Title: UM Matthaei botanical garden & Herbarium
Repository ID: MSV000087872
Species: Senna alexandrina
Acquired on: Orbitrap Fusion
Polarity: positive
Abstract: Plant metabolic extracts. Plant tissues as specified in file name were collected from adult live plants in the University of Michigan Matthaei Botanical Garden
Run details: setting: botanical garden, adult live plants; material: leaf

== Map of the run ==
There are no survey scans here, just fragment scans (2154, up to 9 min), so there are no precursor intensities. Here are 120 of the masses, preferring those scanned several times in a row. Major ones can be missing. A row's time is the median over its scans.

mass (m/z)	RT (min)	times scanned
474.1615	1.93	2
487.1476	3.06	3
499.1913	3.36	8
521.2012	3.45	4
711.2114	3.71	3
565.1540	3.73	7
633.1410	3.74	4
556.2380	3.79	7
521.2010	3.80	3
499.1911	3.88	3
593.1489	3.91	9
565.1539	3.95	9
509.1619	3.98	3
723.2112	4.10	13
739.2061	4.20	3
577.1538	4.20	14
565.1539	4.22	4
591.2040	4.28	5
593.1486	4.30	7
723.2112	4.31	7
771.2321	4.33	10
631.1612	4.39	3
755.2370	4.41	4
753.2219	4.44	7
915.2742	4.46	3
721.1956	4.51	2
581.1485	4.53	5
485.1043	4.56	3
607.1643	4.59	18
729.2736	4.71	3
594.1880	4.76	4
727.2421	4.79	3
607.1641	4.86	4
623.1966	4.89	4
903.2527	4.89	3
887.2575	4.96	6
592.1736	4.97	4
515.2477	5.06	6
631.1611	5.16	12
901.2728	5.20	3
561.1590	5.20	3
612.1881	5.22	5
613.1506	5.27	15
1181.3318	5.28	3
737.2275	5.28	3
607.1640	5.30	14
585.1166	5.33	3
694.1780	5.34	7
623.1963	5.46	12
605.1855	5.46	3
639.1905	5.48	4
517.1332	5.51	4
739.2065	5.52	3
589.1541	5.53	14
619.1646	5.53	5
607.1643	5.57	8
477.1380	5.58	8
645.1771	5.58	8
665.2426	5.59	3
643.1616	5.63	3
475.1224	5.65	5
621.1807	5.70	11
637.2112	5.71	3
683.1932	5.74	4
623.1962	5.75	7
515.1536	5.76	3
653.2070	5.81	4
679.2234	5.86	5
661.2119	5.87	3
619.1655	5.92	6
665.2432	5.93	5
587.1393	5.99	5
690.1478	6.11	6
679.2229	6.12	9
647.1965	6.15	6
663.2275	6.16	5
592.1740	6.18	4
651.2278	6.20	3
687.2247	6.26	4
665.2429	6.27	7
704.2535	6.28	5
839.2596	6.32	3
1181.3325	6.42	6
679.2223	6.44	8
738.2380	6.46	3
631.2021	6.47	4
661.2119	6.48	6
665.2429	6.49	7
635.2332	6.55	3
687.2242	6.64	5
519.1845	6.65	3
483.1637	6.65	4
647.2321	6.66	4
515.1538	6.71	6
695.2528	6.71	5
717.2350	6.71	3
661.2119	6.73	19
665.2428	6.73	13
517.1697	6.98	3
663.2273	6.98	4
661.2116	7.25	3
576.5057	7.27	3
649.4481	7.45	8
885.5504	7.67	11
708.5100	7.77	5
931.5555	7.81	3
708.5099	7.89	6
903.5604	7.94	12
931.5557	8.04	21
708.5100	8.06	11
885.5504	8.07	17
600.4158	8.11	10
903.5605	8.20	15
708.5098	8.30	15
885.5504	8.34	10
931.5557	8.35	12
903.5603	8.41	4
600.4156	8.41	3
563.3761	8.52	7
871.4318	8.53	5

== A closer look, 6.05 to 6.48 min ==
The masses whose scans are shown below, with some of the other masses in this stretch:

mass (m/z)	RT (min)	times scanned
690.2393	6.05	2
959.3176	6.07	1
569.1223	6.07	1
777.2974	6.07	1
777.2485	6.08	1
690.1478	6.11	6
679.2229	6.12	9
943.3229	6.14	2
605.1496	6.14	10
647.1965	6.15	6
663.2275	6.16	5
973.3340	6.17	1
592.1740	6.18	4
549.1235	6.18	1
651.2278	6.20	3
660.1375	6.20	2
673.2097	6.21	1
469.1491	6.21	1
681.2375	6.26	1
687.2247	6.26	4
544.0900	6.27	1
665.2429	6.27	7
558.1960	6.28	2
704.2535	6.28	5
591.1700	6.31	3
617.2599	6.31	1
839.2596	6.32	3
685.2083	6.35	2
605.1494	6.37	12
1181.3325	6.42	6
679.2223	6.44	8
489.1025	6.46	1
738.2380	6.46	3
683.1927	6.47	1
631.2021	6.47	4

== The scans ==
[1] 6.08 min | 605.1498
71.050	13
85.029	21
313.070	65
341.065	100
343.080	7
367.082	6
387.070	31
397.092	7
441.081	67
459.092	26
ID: Assigned ions: 441.081 C22H17O10+, 387.070 C19H15O9+, 341.065 C18H13O7+. C28H29O15+; most likely C28H28O15 as [M+H]+. No structure assigned. Likely class: Flavonoids.

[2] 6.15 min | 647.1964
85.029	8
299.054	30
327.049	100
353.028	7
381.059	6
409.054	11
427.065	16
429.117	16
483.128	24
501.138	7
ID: Tentative formulas, best first: C31H35O15+ 0.84. The first would be C31H34O15 as [M+H]+. By mass alone: 85.029 C4H5O2+.

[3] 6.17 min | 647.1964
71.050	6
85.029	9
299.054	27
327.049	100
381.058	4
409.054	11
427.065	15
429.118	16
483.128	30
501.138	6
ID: Fragments: 483.128 C25H23O10+, 429.118 C22H21O9+, 327.049 C17H11O7+, 299.054 C16H11O6+. Ion C31H35O15+; neutral C31H34O15, RDBE 15; structure open.

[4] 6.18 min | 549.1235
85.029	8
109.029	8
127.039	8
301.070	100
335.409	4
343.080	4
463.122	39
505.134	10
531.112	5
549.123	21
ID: Assigned ions: 505.134 C24H25O12+, 463.122 C22H23O11+, 301.070 C16H13O6+, 127.039 C6H7O3+. The ion is C25H25O14+.

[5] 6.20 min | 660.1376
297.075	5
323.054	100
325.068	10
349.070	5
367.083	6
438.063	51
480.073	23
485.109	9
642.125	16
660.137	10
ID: Losses from the precursor: H2O to 642.125, C6H12O6 to 480.073.

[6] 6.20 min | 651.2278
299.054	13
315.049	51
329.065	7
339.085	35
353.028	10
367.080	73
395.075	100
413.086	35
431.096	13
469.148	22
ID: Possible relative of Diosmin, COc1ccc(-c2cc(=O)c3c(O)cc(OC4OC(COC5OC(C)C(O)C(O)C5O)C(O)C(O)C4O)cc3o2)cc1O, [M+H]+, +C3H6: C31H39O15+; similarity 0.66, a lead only. Tentative formulas, best first: C35H41O8P2+ 0.48.

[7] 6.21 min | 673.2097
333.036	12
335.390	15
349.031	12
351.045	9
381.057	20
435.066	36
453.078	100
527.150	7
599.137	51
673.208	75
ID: Tentative formulas, best first: C28H37N2O17+ 0.54. Assuming C28H37N2O17+: peaks explained: 599.137 C24H27N2O16+, 453.078 C18H17N2O12+, 435.066 C18H15N2O11+.

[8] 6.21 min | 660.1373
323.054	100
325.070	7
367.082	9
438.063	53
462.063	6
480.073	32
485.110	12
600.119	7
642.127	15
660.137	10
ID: Fragment formulas: 642.127 C24H27F3NO16+, 438.063 C16H15F3NO10+, 367.082 C17H16FO8+, 325.070 C18H13O6+. Level 4: C24H29F3NO17+.

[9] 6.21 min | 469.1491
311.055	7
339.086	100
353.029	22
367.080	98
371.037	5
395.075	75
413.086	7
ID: Assigned product ions: 367.080 C20H15O7+, 339.086 C19H15O6+. Ion formula probably C25H25O9+.

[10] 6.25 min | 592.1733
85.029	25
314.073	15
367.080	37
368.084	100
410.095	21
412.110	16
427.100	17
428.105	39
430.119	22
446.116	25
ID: The ion is C28H31O14+. What was isolated is the M+1 isotope of that ion.

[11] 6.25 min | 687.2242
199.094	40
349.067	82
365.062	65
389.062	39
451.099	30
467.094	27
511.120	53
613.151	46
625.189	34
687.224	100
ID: C32H40NaO15+; most likely C32H40O15 as [M+Na]+. No structure assigned. This scan alone may not settle the call.

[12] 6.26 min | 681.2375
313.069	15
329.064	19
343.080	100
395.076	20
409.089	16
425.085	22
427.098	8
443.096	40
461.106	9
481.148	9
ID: Ion formula probably C32H41O16+. This ion alone may not settle the call.

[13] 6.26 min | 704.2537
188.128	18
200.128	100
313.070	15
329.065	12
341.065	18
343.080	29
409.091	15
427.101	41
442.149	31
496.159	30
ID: Assigned ions: 427.101 C22H19O9+, 200.128 C10H18NO3+. C34H42NO15+; most likely C34H41NO15 as [M+H]+. No structure assigned.

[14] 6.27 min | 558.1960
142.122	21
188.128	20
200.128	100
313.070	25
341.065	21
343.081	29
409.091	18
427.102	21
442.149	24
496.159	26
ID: Ion formula probably C26H33NNaO11+. This ion alone may not settle the call.

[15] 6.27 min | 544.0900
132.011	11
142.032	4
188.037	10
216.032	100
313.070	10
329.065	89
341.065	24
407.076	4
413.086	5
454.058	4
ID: Tentative formulas, best first: C25H22NO11S+ 0.13.

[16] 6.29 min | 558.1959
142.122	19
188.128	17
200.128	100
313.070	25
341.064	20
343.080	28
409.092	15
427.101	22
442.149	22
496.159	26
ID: Ion formula probably C26H33NNaO11+. This ion alone may not settle the call.

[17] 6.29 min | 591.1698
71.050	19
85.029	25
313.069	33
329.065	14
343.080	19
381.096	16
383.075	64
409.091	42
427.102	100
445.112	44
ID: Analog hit: a known compound | CC1OC(c2c(O)cc3oc(-c4ccc(O)cc4)cc(=O)c3c2O)C(OC2OC(C)C(O)C(O)C2O)C(O)C1=O | [M+H]+ | delta +30.0106 | +CH2O. That gives C28H30O14 ([M+H]+). The scaffold is a hypothesis.

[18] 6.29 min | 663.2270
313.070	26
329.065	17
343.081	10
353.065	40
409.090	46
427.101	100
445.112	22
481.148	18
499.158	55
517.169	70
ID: Fragments: 517.169 C26H29O11+, 499.158 C26H27O10+, 427.101 C22H19O9+. C32H39O15+; most likely C32H38O15 as [M+H]+. No structure assigned. Likely class: Flavonoids.

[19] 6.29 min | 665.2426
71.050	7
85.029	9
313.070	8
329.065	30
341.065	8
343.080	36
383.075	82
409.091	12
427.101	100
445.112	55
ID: Elutes with scan 11, and the two masses fit one molecule, C32H40O15, as [M+Na]+ there and [M+H]+ here. That would make the ion C32H41O15+.

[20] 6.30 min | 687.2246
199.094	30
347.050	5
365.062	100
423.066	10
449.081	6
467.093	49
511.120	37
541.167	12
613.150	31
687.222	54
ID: Tentative formulas, best first: C29H39N2O17+ 0.33. Losses from the precursor: C6H10O4 to 541.167.

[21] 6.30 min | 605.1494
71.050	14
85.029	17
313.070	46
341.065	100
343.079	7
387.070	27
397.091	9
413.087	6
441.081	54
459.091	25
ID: Fragment formulas: 441.081 C22H17O10+, 387.070 C19H15O9+, 341.065 C18H13O7+. C28H29O15+; most likely C28H28O15 as [M+H]+. No structure assigned. Likely class: Flavonoids.

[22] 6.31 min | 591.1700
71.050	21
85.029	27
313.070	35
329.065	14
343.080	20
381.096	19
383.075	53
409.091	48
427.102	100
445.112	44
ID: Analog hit: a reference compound | CC1OC(c2c(O)cc3oc(-c4ccc(O)cc4)cc(=O)c3c2O)C(OC2OC(C)C(O)C(O)C2O)C(O)C1=O | [M+H]+ | delta +30.0106 | +CH2O. Likely C28H30O14, observed as [M+H]+. The formula is firmer than the structure.

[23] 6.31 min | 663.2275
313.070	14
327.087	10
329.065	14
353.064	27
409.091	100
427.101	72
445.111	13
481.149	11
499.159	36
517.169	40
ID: C32H39O15+; most likely C32H38O15 as [M+H]+. No structure assigned. Likely class: Flavonoids.

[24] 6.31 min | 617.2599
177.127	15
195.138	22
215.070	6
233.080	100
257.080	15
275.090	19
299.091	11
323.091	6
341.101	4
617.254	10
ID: Peaks explained: 233.080 C13H13O4+, 195.138 C12H19O2+. C32H41O12+; most likely C32H40O12 as [M+H]+. No structure assigned.

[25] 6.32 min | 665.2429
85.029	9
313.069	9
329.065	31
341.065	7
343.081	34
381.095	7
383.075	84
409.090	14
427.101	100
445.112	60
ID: Elutes with scan 11, and the two masses fit one molecule, C32H40O15, as [M+Na]+ there and [M+H]+ here. So this ion is probably C32H41O15+.

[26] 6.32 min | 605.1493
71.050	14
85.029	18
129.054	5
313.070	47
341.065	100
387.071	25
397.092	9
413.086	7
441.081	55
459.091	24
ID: Fragments: 459.091 C22H19O11+, 441.081 C22H17O10+, 387.071 C19H15O9+, 341.065 C18H13O7+. C28H29O15+; most likely C28H28O15 as [M+H]+. No structure assigned. Likely class: Flavonoids.

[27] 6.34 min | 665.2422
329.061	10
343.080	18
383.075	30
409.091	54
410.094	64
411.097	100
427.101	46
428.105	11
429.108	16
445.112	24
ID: Elutes with scan 11, and together they fit one molecule, C32H40O15, as [M+Na]+ there and [M+H]+ here. The ion is then C32H41O15+.

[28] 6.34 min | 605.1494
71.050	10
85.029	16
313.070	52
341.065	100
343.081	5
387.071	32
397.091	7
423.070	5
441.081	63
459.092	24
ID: Assigned ions: 459.092 C22H19O11+, 441.081 C22H17O10+, 387.071 C19H15O9+, 341.065 C18H13O7+. C28H29O15+; most likely C28H28O15 as [M+H]+. No structure assigned. Likely class: Flavonoids.

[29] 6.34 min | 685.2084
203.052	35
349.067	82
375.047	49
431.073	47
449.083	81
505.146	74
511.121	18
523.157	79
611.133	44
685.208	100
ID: Assigned product ions: 523.157 C26H28NaO10+, 505.146 C26H26NaO9+, 449.083 C22H18NaO9+, 431.073 C22H16NaO8+, 375.047 C19H12NaO7+, 349.067 C18H14NaO6+. Ion formula probably C32H38NaO15+.

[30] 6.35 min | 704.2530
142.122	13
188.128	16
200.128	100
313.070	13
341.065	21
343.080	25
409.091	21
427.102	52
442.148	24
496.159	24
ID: C34H42NO15+; most likely C34H41NO15 as [M+H]+. No structure assigned.

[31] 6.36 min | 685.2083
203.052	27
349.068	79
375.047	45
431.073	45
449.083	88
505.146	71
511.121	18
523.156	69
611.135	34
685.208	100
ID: Ion formula probably C32H38NaO15+.

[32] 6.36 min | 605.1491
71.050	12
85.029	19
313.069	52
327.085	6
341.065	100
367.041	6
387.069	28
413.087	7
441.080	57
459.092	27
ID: Assigned product ions: 459.092 C22H19O11+, 441.080 C22H17O10+, 341.065 C18H13O7+, 85.029 C4H5O2+. C28H29O15+; most likely C28H28O15 as [M+H]+. No structure assigned. Likely class: Flavonoids.

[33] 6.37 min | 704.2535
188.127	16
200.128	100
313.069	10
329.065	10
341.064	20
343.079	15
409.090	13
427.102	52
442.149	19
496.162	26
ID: C34H42NO15+; most likely C34H41NO15 as [M+H]+. No structure assigned.

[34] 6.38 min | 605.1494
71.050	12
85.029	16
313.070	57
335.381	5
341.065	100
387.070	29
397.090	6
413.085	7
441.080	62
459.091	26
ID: Assigned product ions: 459.091 C22H19O11+, 441.080 C22H17O10+, 387.070 C19H15O9+, 341.065 C18H13O7+. C28H29O15+; most likely C28H28O15 as [M+H]+. No structure assigned. Likely class: Flavonoids.

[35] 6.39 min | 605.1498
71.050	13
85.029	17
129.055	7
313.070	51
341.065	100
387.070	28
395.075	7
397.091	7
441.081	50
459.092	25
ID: Assigned ions: 441.081 C22H17O10+, 387.070 C19H15O9+, 341.065 C18H13O7+. C28H29O15+; most likely C28H28O15 as [M+H]+. No structure assigned. Likely class: Flavonoids.

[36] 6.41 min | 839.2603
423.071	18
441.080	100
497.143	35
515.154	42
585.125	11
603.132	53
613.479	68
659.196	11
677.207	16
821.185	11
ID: Losses from the precursor: C6H10O5 to 677.207, C6H12O6 to 659.196, C12H20O10 to 515.154.

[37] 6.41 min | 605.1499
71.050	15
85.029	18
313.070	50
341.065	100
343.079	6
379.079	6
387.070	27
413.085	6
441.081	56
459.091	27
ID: Assigned product ions: 441.081 C22H17O10+, 387.070 C19H15O9+, 341.065 C18H13O7+. C28H29O15+; most likely C28H28O15 as [M+H]+. No structure assigned. Likely class: Flavonoids.

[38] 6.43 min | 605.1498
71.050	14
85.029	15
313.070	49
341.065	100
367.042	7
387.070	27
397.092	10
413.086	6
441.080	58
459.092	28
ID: Assigned product ions: 441.080 C22H17O10+, 341.065 C18H13O7+. C28H29O15+; most likely C28H28O15 as [M+H]+. No structure assigned. Likely class: Flavonoids.

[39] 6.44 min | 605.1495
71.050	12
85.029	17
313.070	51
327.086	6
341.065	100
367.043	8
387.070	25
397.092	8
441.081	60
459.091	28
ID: Fragments: 459.091 C22H19O11+, 441.081 C22H17O10+, 387.070 C19H15O9+, 341.065 C18H13O7+. C28H29O15+; most likely C28H28O15 as [M+H]+. No structure assigned. Likely class: Flavonoids.

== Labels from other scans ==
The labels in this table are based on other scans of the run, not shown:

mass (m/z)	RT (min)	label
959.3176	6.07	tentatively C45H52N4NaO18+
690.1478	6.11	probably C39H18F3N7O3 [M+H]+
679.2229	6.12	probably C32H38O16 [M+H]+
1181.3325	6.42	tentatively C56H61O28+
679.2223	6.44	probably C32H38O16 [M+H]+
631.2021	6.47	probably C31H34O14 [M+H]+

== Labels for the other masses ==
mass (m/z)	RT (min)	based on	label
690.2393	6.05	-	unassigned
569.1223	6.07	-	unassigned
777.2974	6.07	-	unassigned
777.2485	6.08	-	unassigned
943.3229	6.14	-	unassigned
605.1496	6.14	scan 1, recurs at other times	probably C28H28O15 [M+H]+ (perhaps background, or a peak's tail)
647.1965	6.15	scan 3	C31H35O15+
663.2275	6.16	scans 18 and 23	probably C32H38O15 [M+H]+
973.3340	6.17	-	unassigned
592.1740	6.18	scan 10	perhaps an isotope peak of C28H31O14+
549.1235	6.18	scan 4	C25H25O14+
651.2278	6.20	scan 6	unassigned
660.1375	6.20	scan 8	C24H29F3NO17+
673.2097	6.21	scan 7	unassigned
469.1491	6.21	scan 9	tentatively C25H25O9+
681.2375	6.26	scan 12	tentatively C32H41O16+
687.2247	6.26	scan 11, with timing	probably [M+Na]+ of the molecule that gives 665.2429 (C32H40O15)
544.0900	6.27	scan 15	unassigned
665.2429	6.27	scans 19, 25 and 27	probably C32H40O15 [M+H]+
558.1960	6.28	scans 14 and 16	tentatively C26H33NNaO11+
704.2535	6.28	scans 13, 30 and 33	probably C34H41NO15 [M+H]+
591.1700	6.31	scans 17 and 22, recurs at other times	probably C28H30O14 [M+H]+ (perhaps background, or a peak's tail)
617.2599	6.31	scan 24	probably C32H40O12 [M+H]+
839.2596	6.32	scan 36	unassigned
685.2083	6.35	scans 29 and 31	tentatively C32H38NaO15+
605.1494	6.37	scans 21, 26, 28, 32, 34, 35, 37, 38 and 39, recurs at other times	probably C28H28O15 [M+H]+ (perhaps background, or a peak's tail)
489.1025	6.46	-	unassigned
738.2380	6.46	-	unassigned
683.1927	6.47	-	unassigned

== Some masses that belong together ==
- At 6.27 min, 2 masses probably come from one molecule, C32H40O15: 665.2429 [M+H]+ and 687.2247 [M+Na]+.